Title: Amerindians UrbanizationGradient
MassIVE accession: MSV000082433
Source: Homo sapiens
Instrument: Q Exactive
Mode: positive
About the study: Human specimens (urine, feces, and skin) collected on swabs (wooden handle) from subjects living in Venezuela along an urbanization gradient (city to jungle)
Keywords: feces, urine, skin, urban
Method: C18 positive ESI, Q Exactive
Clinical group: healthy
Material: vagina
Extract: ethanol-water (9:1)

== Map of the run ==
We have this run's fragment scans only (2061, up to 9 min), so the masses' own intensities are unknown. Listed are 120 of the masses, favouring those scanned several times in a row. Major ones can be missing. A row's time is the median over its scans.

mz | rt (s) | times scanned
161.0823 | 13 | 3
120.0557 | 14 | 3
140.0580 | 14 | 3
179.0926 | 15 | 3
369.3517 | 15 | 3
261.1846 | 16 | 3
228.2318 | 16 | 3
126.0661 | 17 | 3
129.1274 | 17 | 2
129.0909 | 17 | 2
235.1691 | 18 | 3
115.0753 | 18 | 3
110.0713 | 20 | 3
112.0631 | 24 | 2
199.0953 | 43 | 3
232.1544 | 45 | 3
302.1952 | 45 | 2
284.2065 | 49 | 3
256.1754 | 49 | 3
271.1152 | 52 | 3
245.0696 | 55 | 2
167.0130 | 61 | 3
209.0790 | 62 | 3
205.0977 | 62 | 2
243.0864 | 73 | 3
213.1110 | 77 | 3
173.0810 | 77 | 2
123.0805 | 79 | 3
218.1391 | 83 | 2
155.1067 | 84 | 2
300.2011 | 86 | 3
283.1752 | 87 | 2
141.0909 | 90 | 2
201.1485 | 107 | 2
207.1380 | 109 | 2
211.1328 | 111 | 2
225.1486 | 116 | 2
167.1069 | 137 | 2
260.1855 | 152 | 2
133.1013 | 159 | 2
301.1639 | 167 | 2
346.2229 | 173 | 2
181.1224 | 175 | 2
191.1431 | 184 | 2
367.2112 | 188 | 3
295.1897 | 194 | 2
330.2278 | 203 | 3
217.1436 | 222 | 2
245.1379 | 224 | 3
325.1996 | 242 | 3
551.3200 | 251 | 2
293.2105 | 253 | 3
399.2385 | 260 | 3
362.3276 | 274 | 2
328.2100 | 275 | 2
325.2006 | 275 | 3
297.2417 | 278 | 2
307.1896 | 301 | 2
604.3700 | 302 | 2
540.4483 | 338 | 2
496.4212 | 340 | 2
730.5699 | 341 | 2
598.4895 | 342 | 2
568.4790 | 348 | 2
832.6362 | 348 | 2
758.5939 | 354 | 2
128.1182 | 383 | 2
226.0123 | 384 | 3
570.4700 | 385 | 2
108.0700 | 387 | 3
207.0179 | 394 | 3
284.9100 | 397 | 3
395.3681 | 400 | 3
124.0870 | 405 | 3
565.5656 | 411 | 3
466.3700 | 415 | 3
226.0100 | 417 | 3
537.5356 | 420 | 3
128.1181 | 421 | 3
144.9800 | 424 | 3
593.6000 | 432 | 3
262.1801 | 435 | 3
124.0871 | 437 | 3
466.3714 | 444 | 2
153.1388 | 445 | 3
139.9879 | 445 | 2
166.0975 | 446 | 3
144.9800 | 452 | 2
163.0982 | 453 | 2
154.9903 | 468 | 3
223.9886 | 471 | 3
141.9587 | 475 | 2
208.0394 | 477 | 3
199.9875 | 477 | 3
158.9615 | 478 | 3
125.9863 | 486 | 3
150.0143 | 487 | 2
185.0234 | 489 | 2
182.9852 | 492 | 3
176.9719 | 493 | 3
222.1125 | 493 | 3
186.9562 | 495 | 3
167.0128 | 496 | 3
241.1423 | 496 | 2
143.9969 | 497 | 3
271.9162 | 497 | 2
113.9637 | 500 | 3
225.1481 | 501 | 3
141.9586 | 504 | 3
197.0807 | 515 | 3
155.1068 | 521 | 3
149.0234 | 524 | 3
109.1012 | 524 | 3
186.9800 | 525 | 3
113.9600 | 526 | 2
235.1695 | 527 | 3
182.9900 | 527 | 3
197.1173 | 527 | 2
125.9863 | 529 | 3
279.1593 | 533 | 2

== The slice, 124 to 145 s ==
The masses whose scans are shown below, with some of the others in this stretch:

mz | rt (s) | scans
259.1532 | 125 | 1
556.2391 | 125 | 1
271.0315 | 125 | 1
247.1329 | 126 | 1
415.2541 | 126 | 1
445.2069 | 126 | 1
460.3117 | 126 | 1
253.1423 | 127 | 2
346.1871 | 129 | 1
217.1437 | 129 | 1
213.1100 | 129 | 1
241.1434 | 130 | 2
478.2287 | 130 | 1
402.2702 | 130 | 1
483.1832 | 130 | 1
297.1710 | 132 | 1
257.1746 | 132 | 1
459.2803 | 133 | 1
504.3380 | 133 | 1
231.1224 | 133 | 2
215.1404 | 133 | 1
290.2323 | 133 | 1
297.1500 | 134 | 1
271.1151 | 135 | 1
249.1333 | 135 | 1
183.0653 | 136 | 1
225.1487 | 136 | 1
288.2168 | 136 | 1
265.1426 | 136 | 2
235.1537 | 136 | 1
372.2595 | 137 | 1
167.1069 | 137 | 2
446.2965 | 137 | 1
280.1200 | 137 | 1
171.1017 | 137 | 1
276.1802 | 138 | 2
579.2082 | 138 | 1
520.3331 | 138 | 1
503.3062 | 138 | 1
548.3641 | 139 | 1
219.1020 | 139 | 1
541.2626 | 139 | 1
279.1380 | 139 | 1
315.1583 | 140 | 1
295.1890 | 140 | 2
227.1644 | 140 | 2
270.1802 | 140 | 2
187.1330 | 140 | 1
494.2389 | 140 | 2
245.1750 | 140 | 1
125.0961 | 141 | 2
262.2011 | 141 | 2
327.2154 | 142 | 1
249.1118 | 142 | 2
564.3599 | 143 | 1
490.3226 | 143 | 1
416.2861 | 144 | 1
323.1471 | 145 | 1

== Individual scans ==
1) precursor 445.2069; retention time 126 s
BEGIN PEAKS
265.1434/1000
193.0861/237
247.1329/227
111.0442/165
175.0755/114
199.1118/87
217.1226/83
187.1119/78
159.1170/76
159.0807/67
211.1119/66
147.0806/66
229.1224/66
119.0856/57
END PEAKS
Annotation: C21H32O10, [M+H]+, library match (level 2). SMILES C(O)C1OC(OC2CC3(C)COC(C)(C2)C3(O)C=CC(C)=CC(=O)O)C(O)C(O)C1O Isomers are not excluded.
Annotated peaks:
- 111.0442 = C6H7O2+
- 119.0856 = C9H11+
- 147.0806 = C10H11O+
- 159.0807 = C11H11O+
- 159.1170 = C12H15+
- 175.0755 = C11H11O2+
- 187.1119 = C13H15O+
- 193.0861 = C11H13O3+
- 199.1118 = C14H15O+
- 211.1119 = C15H15O+
- 217.1226 = C14H17O2+
- 229.1224 = C15H17O2+
- 247.1329 = C15H19O3+
- 265.1434 = C15H21O4+

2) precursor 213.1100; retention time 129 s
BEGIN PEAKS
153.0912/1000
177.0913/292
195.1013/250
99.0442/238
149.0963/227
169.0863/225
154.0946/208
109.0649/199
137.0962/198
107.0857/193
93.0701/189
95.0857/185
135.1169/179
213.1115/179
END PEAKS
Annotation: Tentative formulas, best first: C9H18NaO4+ 0.10.

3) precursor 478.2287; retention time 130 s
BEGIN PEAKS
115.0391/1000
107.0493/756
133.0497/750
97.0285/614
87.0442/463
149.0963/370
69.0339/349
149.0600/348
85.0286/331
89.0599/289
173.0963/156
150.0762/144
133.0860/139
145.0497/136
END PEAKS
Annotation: C21H32O11, [M+NH4]+, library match (level 2). SMILES CC(CCc1ccc(O)cc1)OC1OC(COC2OCC(O)(CO)C2O)C(O)C(O)C1O Regioisomers cannot be ruled out by MS2.
Annotated peaks:
- 69.0339 = C4H5O+
- 85.0286 = C4H5O2+
- 87.0442 = C4H7O2+
- 97.0285 = C5H5O2+
- 107.0493 = C7H7O+
- 115.0391 = C5H7O3+
- 133.0497 = C5H9O4+
- 145.0497 = C6H9O4+
- 149.0600 = C9H9O2+
- 149.0963 = C10H13O+
- 150.0762 = C5H12NO4+
- 173.0963 = C12H13O+

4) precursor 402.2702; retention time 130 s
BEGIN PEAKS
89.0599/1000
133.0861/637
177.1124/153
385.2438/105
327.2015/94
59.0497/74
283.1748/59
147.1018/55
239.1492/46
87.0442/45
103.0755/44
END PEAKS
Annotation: C17H40NO9+; most likely C17H36O9 as [M+NH4]+. No structure assigned. (p = 0.97).
Annotated peaks:
- 59.0497 = C3H7O+
- 87.0442 = C4H7O2+
- 89.0599 = C4H9O2+
- 103.0755 = C5H11O2+
- 133.0861 = C6H13O3+
- 147.1018 = C7H15O3+
- 177.1124 = C8H17O4+
- 239.1492 = C10H23O6+
- 283.1748 = C12H27O7+
- 327.2015 = C14H31O8+
- 385.2438 = C17H37O9+
Structure candidates for C17H36O9 [M+NH4]+, most likely first:
- COCCOCCOCCOCCOCCOCCOCCOCCO (0.23)
- OCCOCCOCCOCCCOCCOCCOCCOCCO (in silico) (0.06)
- OCCOCCOCCCOCCOCCOCCOCCOCCO (in silico) (0.03)
- other (0.68)

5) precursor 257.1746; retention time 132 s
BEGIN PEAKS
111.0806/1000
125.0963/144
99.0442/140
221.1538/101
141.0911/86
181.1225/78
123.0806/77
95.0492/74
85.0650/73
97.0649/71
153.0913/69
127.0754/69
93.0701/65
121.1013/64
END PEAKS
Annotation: Ion formula C14H25O4+; adduct and structure open. (p = 0.99).
Annotated peaks:
- 85.0650 = C5H9O+
- 93.0701 = C7H9+
- 95.0492 = C6H7O+
- 97.0649 = C6H9O+
- 99.0442 = C5H7O2+
- 111.0806 = C7H11O+
- 127.0754 = C7H11O2+
- 141.0911 = C8H13O2+
- 153.0913 = C9H13O2+
- 181.1225 = C11H17O2+
- 221.1538 = C14H21O2+

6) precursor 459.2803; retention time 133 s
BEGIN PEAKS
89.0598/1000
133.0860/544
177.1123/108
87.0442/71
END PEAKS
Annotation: decaethylene glycol, OCCOCCOCCOCCOCCOCCOCCOCCOCCOCCO; C20H42O11, [M+H]+. No standard was run. (p = 0.92).
Annotated peaks:
- 87.0442 = C4H7O2+
- 89.0598 = C4H9O2+ (*CCOCCO)
- 133.0860 = C6H13O3+ (*CCOCCOCCO)
- 177.1123 = C8H17O4+ (*CCOCCOCCOCCO)
Structure candidates for C20H42O11 [M+H]+, most likely first:
- decaethylene glycol, OCCOCCOCCOCCOCCOCCOCCOCCOCCOCCO (0.92)
- other (0.08)

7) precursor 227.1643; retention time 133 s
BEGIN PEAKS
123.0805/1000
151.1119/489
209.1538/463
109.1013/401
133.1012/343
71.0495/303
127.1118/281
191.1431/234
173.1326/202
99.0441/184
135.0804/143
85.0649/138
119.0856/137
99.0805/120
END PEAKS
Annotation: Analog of 7-methylidene-10-oxo-4-propan-2-ylundec-5-enoic acid (C=C(C=CC(CCC(=O)O)C(C)C)CCC(C)=O); mass difference -26.0157, -C2H2. Ion C13H23O3+, neutral C13H22O3. The link is tentative.
Annotated peaks:
- 71.0495 = C4H7O+
- 85.0649 = C5H9O+
- 99.0441 = C5H7O2+
- 109.1013 = C8H13+
- 119.0856 = C9H11+
- 127.1118 = C8H15O+
- 133.1012 = C10H13+
- 151.1119 = C10H15O+
- 173.1326 = C13H17+
- 191.1431 = C13H19O+
- 209.1538 = C13H21O2+

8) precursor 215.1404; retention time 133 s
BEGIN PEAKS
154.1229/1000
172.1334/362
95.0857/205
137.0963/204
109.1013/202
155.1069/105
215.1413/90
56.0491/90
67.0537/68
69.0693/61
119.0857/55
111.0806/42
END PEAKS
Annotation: C10H19N2O3+; most likely C10H18N2O3 as [M+H]+. No structure assigned. (p = 0.93).
Annotated peaks:
- 56.0491 = C3H6N+
- 67.0537 = C5H7+
- 69.0693 = C5H9+
- 95.0857 = C7H11+
- 109.1013 = C8H13+
- 111.0806 = C7H11O+
- 119.0857 = C9H11+
- 137.0963 = C9H13O+
- 154.1229 = C9H16NO+
- 155.1069 = C9H15O2+
- 172.1334 = C9H18NO2+
- 215.1413 = C10H19N2O3+ precursor
Structure candidates for C10H18N2O3 [M+H]+, most likely first:
- Dethiobiotin, CC1NC(=O)NC1CCCCCC(=O)O (0.38)
- 2-[1-[(carbamoylamino)methyl]cyclohexyl]acetic acid, NC(=O)NCC1(CC(=O)O)CCCCC1 (0.04)
- other (0.58)

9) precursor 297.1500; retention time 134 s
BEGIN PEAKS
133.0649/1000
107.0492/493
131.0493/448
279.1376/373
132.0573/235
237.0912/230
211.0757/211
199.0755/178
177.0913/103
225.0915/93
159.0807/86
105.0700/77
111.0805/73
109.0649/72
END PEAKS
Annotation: C19H21O3+; most likely C19H20O3 as [M+H]+. No structure assigned. (p = 0.79).
Annotated peaks:
- 105.0700 = C8H9+
- 107.0492 = C7H7O+
- 109.0649 = C7H9O+
- 111.0805 = C7H11O+
- 131.0493 = C9H7O+
- 132.0573 = C9H8O+•
- 133.0649 = C9H9O+
- 159.0807 = C11H11O+
- 177.0913 = C11H13O2+
- 199.0755 = C13H11O2+
- 211.0757 = C14H11O2+
- 225.0915 = C15H13O2+
- 237.0912 = C16H13O2+
- 279.1376 = C19H19O2+
Structure candidates for C19H20O3 [M+H]+, most likely first:
- acerogenin C, O=C1CCCCc2ccc(O)c(c2)Oc2ccc(cc2)CC1 (0.09)
- Acerogenin L, O=C1CCCCc2ccc(cc2)Oc2cc(ccc2O)CC1 (0.06)
- other (0.85)

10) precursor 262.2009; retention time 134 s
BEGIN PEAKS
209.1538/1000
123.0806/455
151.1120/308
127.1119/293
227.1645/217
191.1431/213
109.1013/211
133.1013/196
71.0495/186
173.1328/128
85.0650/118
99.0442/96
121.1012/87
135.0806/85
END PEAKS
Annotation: C13H28NO4+; most likely C13H24O4 as [M+NH4]+. No structure assigned. (p = 0.90).
Annotated peaks:
- 71.0495 = C4H7O+
- 85.0650 = C5H9O+
- 99.0442 = C5H7O2+
- 109.1013 = C8H13+
- 127.1119 = C8H15O+
- 133.1013 = C10H13+
- 151.1120 = C10H15O+
- 173.1328 = C13H17+
- 191.1431 = C13H19O+
- 209.1538 = C13H21O2+
- 227.1645 = C13H23O3+

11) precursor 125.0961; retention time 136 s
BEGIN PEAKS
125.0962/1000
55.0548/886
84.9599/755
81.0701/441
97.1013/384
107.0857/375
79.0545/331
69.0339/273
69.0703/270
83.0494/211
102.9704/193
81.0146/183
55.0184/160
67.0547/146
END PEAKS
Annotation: Ion formula C8H13O+; adduct and structure open. May be an in-source fragment. (p = 1.00).
Annotated peaks:
- 55.0184 = C3H3O+
- 55.0548 = C4H7+
- 67.0547 = C5H7+
- 69.0339 = C4H5O+
- 69.0703 = C5H9+
- 79.0545 = C6H7+
- 81.0701 = C6H9+
- 83.0494 = C5H7O+
- 97.1013 = C7H13+
- 107.0857 = C8H11+

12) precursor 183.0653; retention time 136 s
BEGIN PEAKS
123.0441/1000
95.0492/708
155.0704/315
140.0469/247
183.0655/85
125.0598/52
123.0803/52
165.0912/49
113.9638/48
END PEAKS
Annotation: C9H11O4+; most likely C9H10O4 as [M+H]+. No structure assigned. (p = 0.97).
Annotated peaks:
- 95.0492 = C6H7O+
- 123.0441 = C7H7O2+
- 125.0598 = C7H9O2+
- 140.0469 = C7H8O3+•
- 155.0704 = C8H11O3+
- 183.0655 = C9H11O4+ precursor
Structure candidates for C9H10O4 [M+H]+, most likely first:
- Syringaldehyde, COc1cc(C=O)cc(OC)c1O (0.29)
- 5-hydroxy-2,4-dimethoxybenzaldehyde, COc1cc(OC)c(C=O)cc1O (0.03)
- 4-hydroxy-2,5-dimethoxybenzaldehyde, COc1cc(C=O)c(OC)cc1O (0.03)
- other (0.65)

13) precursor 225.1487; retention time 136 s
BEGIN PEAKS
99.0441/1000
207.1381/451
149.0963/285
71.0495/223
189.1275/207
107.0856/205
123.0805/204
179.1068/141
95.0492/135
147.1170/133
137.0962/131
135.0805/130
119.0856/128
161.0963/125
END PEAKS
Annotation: Ion formula C13H21O3+; adduct and structure open. (p = 1.00).
Annotated peaks:
- 71.0495 = C4H7O+
- 95.0492 = C6H7O+
- 99.0441 = C5H7O2+
- 107.0856 = C8H11+
- 119.0856 = C9H11+
- 137.0962 = C9H13O+
- 147.1170 = C11H15+
- 149.0963 = C10H13O+
- 161.0963 = C11H13O+
- 179.1068 = C11H15O2+
- 189.1275 = C13H17O+
- 207.1381 = C13H19O2+

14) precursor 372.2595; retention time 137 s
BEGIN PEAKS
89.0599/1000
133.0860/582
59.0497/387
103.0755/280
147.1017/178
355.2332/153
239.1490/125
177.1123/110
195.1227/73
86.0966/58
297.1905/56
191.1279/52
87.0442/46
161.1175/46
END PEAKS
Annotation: C16H38NO8+; most likely C16H34O8 as [M+NH4]+. No structure assigned. (p = 0.99). Likely class: Organooxygen compounds.
Annotated peaks:
- 59.0497 = C3H7O+
- 87.0442 = C4H7O2+
- 89.0599 = C4H9O2+
- 103.0755 = C5H11O2+
- 133.0860 = C6H13O3+
- 147.1017 = C7H15O3+
- 161.1175 = C8H17O3+
- 177.1123 = C8H17O4+
- 191.1279 = C9H19O4+
- 195.1227 = C8H19O5+
- 239.1490 = C10H23O6+
- 297.1905 = C13H29O7+
- 355.2332 = C16H35O8+
Structure candidates for C16H34O8 [M+NH4]+, most likely first:
- COCCOCCOCCOCCOCCOCCOCCOC (0.08)
- CC(O)COC(C)COCCOCCOCCOCCOCCO (in silico) (0.06)
- OCCCOCCOCCOCCOCCOCCOCCCO (0.04)
- other (0.82)

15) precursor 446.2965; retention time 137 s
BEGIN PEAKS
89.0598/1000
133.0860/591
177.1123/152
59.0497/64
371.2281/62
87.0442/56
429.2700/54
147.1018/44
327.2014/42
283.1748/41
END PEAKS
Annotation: C19H44NO10+; most likely C19H40O10 as [M+NH4]+. No structure assigned. (p = 0.99).
Annotated peaks:
- 59.0497 = C3H7O+
- 87.0442 = C4H7O2+
- 89.0598 = C4H9O2+
- 133.0860 = C6H13O3+
- 147.1018 = C7H15O3+
- 177.1123 = C8H17O4+
- 283.1748 = C12H27O7+
- 327.2014 = C14H31O8+
- 371.2281 = C16H35O9+
- 429.2700 = C19H41O10+
Structure candidates for C19H40O10 [M+NH4]+, most likely first:
- CC(O)COCCOCCOCCOCCOCCOCCOCCOCCO (0.27)
- CC(CO)OCCOCCOCCOCCOCCOCCOCCOCCO (in silico) (0.09)
- nonaethylene glycol monomethyl ether, COCCOCCOCCOCCOCCOCCOCCOCCOCCO (0.07)
- OCCCOCCOCCOCCOCCOCCOCCOCCOCCO (in silico) (0.04)
- other (0.53)

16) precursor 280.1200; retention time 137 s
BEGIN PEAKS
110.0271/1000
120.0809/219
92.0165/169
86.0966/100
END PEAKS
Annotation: Fragments with one fitting formula: 120.0809 C8H10N+, 86.0966 C5H12N+.

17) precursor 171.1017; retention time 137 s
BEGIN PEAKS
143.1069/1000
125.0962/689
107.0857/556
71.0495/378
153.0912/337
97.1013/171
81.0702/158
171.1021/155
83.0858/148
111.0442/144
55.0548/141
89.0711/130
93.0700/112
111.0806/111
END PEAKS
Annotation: Ion formula C9H15O3+; adduct and structure open. (p = 1.00).
Annotated peaks:
- 55.0548 = C4H7+
- 71.0495 = C4H7O+
- 81.0702 = C6H9+
- 83.0858 = C6H11+
- 93.0700 = C7H9+
- 97.1013 = C7H13+
- 107.0857 = C8H11+
- 111.0442 = C6H7O2+
- 111.0806 = C7H11O+
- 143.1069 = C8H15O2+
- 153.0912 = C9H13O2+
- 171.1021 = C9H15O3+ precursor

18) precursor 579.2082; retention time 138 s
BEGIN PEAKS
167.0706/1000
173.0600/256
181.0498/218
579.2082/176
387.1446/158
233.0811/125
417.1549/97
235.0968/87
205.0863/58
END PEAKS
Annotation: Ion formula C28H35O13+; adduct and structure open. (p = 1.00). Likely class: Lignan glycosides.
Annotated peaks:
- 167.0706 = C9H11O3+
- 173.0600 = C11H9O2+
- 181.0498 = C9H9O4+
- 205.0863 = C12H13O3+
- 233.0811 = C13H13O4+
- 235.0968 = C13H15O4+
- 387.1446 = C21H23O7+
- 417.1549 = C22H25O8+
- 579.2082 = C28H35O13+ precursor

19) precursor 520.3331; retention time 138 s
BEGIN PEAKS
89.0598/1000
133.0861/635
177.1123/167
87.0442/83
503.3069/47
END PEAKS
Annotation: [M+NH4]+ of undecaethylene glycol (C22H46O12); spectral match. OCCOCCOCCOCCOCCOCCOCCOCCOCCOCCOCCO.
Annotated peaks:
- 87.0442 = C4H7O2+
- 89.0598 = C4H9O2+ (*CCOCCO)
- 133.0861 = C6H13O3+ (*CCOCCOCCO)
- 177.1123 = C8H17O4+ (*CCOCCOCCOCCO)
- 503.3069 = C22H47O12+

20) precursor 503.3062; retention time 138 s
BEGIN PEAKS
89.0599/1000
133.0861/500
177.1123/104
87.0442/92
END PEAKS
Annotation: Comes out with scan 19, and the two masses fit one molecule, C22H46O12, as [M+NH4]+ there and [M+H]+ here. [M+H]+, C22H46O12, C(COCCO)OCCOCCOCCOCCOCCOCCOCCOCCOCCO, undecaethylene glycol [level 2].
Annotated peaks:
- 87.0442 = C4H7O2+
- 89.0599 = C4H9O2+ (*CCOCCO)
- 133.0861 = C6H13O3+ (*CCOCCOCCO)
- 177.1123 = C8H17O4+ (*CCOCCOCCOCCO)

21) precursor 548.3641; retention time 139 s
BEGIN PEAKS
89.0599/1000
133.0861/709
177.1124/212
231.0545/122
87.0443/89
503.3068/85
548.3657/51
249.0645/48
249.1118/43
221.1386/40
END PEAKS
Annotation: C24H54NO12+; most likely C24H50O12 as [M+NH4]+. No structure assigned. (p = 0.93).
Annotated peaks:
- 87.0443 = C4H7O2+
- 89.0599 = C4H9O2+
- 133.0861 = C6H13O3+
- 177.1124 = C8H17O4+
- 221.1386 = C10H21O5+
- 249.1118 = C14H17O4+
- 503.3068 = C22H47O12+
- 548.3657 = C24H54NO12+ precursor

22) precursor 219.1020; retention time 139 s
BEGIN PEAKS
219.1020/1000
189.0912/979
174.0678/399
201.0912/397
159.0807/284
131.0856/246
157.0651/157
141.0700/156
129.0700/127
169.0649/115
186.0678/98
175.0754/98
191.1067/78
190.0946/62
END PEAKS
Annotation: Ion formula C13H15O3+; adduct and structure open. (p = 1.00).
Annotated peaks:
- 129.0700 = C10H9+
- 131.0856 = C10H11+
- 141.0700 = C11H9+
- 157.0651 = C11H9O+
- 159.0807 = C11H11O+
- 169.0649 = C12H9O+
- 174.0678 = C11H10O2+•
- 175.0754 = C11H11O2+
- 186.0678 = C12H10O2+•
- 189.0912 = C12H13O2+
- 191.1067 = C12H15O2+
- 201.0912 = C13H13O2+
- 219.1020 = C13H15O3+ precursor

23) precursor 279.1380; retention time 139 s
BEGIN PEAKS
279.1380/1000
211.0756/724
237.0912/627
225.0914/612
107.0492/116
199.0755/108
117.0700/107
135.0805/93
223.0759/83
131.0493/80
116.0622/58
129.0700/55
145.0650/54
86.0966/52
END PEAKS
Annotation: Ion formula C19H19O2+; adduct and structure open. (p = 0.99).
Annotated peaks:
- 107.0492 = C7H7O+
- 117.0700 = C9H9+
- 129.0700 = C10H9+
- 131.0493 = C9H7O+
- 145.0650 = C10H9O+
- 199.0755 = C13H11O2+
- 211.0756 = C14H11O2+
- 223.0759 = C15H11O2+
- 225.0914 = C15H13O2+
- 237.0912 = C16H13O2+
- 279.1380 = C19H19O2+ precursor

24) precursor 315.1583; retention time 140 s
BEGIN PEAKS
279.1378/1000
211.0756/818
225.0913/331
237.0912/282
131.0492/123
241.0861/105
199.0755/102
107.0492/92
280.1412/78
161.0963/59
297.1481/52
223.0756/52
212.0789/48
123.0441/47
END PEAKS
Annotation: Ion formula C19H23O4+; adduct and structure open. (p = 1.00).
Annotated peaks:
- 107.0492 = C7H7O+
- 123.0441 = C7H7O2+
- 131.0492 = C9H7O+
- 161.0963 = C11H13O+
- 199.0755 = C13H11O2+
- 211.0756 = C14H11O2+
- 225.0913 = C15H13O2+
- 237.0912 = C16H13O2+
- 241.0861 = C15H13O3+
- 279.1378 = C19H19O2+
- 297.1481 = C19H21O3+

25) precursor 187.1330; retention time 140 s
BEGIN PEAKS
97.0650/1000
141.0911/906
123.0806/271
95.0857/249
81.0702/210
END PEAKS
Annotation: C10H19O3+; most likely C10H18O3 as [M+H]+. No structure assigned. (p = 0.96).
Annotated peaks:
- 81.0702 = C6H9+
- 95.0857 = C7H11+
- 97.0650 = C6H9O+
- 141.0911 = C8H13O2+
Structure candidates for C10H18O3 [M+H]+, most likely first:
- ethyl 3-(oxan-3-yl)propanoate, CCOC(=O)CCC1CCCOC1 (0.09)
- ethyl 2-(2-methyloxan-4-yl)acetate, CCOC(=O)CC1CCOC(C)C1 (0.04)
- other (0.87)

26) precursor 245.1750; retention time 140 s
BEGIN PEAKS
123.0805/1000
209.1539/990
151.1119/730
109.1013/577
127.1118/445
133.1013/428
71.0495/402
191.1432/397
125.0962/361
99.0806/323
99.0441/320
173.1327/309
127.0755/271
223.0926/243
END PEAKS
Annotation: Appears at about the same time as scan 10, and the two masses fit one molecule, C13H24O4, as [M+NH4]+ there and [M+H]+ here. So this ion is probably C13H25O4+.
Annotated peaks:
- 71.0495 = C4H7O+
- 99.0441 = C5H7O2+
- 99.0806 = C6H11O+
- 109.1013 = C8H13+
- 127.0755 = C7H11O2+
- 127.1118 = C8H15O+
- 133.1013 = C10H13+
- 151.1119 = C10H15O+
- 173.1327 = C13H17+
- 191.1432 = C13H19O+
- 209.1539 = C13H21O2+

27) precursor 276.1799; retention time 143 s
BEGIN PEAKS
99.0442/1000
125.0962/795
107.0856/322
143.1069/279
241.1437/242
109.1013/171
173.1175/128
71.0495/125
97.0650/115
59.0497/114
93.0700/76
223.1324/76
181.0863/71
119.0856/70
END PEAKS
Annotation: C13H26NO5+; most likely C13H22O5 as [M+NH4]+. No structure assigned. (p = 0.98).
Annotated peaks:
- 59.0497 = C3H7O+
- 71.0495 = C4H7O+
- 93.0700 = C7H9+
- 97.0650 = C6H9O+
- 99.0442 = C5H7O2+
- 107.0856 = C8H11+
- 109.1013 = C8H13+
- 119.0856 = C9H11+
- 143.1069 = C8H15O2+
- 173.1175 = C9H17O3+
- 181.0863 = C10H13O3+
- 223.1324 = C13H19O3+
- 241.1437 = C13H21O4+

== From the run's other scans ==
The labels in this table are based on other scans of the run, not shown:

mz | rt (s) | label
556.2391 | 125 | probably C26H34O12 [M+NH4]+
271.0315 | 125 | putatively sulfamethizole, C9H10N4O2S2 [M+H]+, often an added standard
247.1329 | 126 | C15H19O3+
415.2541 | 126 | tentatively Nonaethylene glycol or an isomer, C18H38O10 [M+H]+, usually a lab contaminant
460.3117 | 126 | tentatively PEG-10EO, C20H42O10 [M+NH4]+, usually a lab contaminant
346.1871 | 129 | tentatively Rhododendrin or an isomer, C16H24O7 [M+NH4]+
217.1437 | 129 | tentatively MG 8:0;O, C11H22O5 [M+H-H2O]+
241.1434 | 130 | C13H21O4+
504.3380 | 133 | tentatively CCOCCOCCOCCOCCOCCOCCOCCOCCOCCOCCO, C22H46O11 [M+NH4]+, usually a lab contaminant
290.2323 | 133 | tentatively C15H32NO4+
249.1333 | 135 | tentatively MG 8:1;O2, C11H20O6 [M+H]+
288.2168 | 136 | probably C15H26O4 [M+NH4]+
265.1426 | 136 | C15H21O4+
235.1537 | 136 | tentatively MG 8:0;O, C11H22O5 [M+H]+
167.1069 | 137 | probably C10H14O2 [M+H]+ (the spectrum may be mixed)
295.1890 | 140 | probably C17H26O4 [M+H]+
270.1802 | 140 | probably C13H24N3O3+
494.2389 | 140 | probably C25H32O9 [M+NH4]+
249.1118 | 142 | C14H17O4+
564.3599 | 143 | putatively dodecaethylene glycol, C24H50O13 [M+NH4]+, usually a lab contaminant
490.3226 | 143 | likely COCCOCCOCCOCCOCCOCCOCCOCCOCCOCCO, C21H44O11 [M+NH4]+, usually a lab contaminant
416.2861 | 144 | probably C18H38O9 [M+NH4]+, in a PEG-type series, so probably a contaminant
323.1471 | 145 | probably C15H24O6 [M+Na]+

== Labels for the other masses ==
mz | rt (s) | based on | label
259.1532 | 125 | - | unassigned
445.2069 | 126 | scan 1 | putatively CC(C=CC1(O)C2(C)COC1(C)CC(OC1OC(CO)C(O)C(O)C1O)C2)=CC(=O)O or an isomer, C21H32O10 [M+H]+
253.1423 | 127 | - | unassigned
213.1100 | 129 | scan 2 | unassigned
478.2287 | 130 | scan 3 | putatively CC(CCc1ccc(O)cc1)OC1OC(COC2OCC(O)(CO)C2O)C(O)C(O)C1O or an isomer, C21H32O11 [M+NH4]+
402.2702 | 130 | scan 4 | probably C17H36O9 [M+NH4]+, in a PEG-type series, so probably a contaminant
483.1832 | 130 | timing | probably [M+Na]+ of the molecule that gives 478.2287 (C21H32O11)
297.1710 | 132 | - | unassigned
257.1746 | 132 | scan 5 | C14H25O4+
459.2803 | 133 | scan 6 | decaethylene glycol, C20H42O11 [M+H]+, usually a lab contaminant
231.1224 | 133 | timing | probably [M+H-H2O]+ of the molecule that gives 249.1333 (tentatively MG 8:1;O2)
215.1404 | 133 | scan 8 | probably C10H18N2O3 [M+H]+
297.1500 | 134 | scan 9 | probably C19H20O3 [M+H]+
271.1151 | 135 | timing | probably [M+Na]+ of the molecule that gives 249.1333 (tentatively MG 8:1;O2)
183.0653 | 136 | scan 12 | probably C9H10O4 [M+H]+
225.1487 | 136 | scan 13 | C13H21O3+
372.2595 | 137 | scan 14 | probably C16H34O8 [M+NH4]+, in a PEG-type series, so probably a contaminant
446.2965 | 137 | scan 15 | probably C19H40O10 [M+NH4]+, in a PEG-type series, so probably a contaminant
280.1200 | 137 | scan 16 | unassigned
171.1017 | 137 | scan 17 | C9H15O3+
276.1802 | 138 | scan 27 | probably C13H22O5 [M+NH4]+
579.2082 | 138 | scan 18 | C28H35O13+
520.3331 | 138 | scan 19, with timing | probably [M+NH4]+ of the molecule that gives 503.3062 (putatively undecaethylene glycol), usually a lab contaminant
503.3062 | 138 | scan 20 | putatively undecaethylene glycol, C22H46O12 [M+H]+, usually a lab contaminant
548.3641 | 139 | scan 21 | probably C24H50O12 [M+NH4]+, in a PEG-type series, so probably a contaminant
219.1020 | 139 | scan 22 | C13H15O3+
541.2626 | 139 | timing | probably [M+K]+ of the molecule that gives 503.3062 (putatively undecaethylene glycol), usually a lab contaminant
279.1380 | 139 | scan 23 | C19H19O2+
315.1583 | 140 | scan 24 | C19H23O4+
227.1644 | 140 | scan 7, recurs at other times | C13H23O3+ (perhaps background, or a peak's tail)
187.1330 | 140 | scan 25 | probably C10H18O3 [M+H]+
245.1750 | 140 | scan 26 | probably C13H24O4 [M+H]+
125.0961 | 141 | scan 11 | C8H13O+
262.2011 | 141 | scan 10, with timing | probably [M+NH4]+ of the molecule that gives 245.1750 (C13H24O4)
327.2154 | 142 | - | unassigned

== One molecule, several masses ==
- At 130 s, 2 masses probably come from one molecule, putatively CC(CCc1ccc(O)cc1)OC1OC(COC2OCC(O)(CO)C2O)C(O)C(O)C1O or an isomer (C21H32O11): 478.2287 [M+NH4]+ and 483.1832 [M+Na]+.
- At 135 s, 3 masses probably come from one molecule, tentatively MG 8:1;O2 (C11H20O6): 249.1333 [M+H]+, 271.1151 [M+Na]+ and 231.1224 [M+H-H2O]+.
- At 138 s, 3 masses probably come from one molecule, putatively undecaethylene glycol (C22H46O12), usually a lab contaminant: 503.3062 [M+H]+, 520.3331 [M+NH4]+ and 541.2626 [M+K]+.
- At 140 s, 2 masses probably come from one molecule, C13H24O4: 245.1750 [M+H]+ and 262.2011 [M+NH4]+.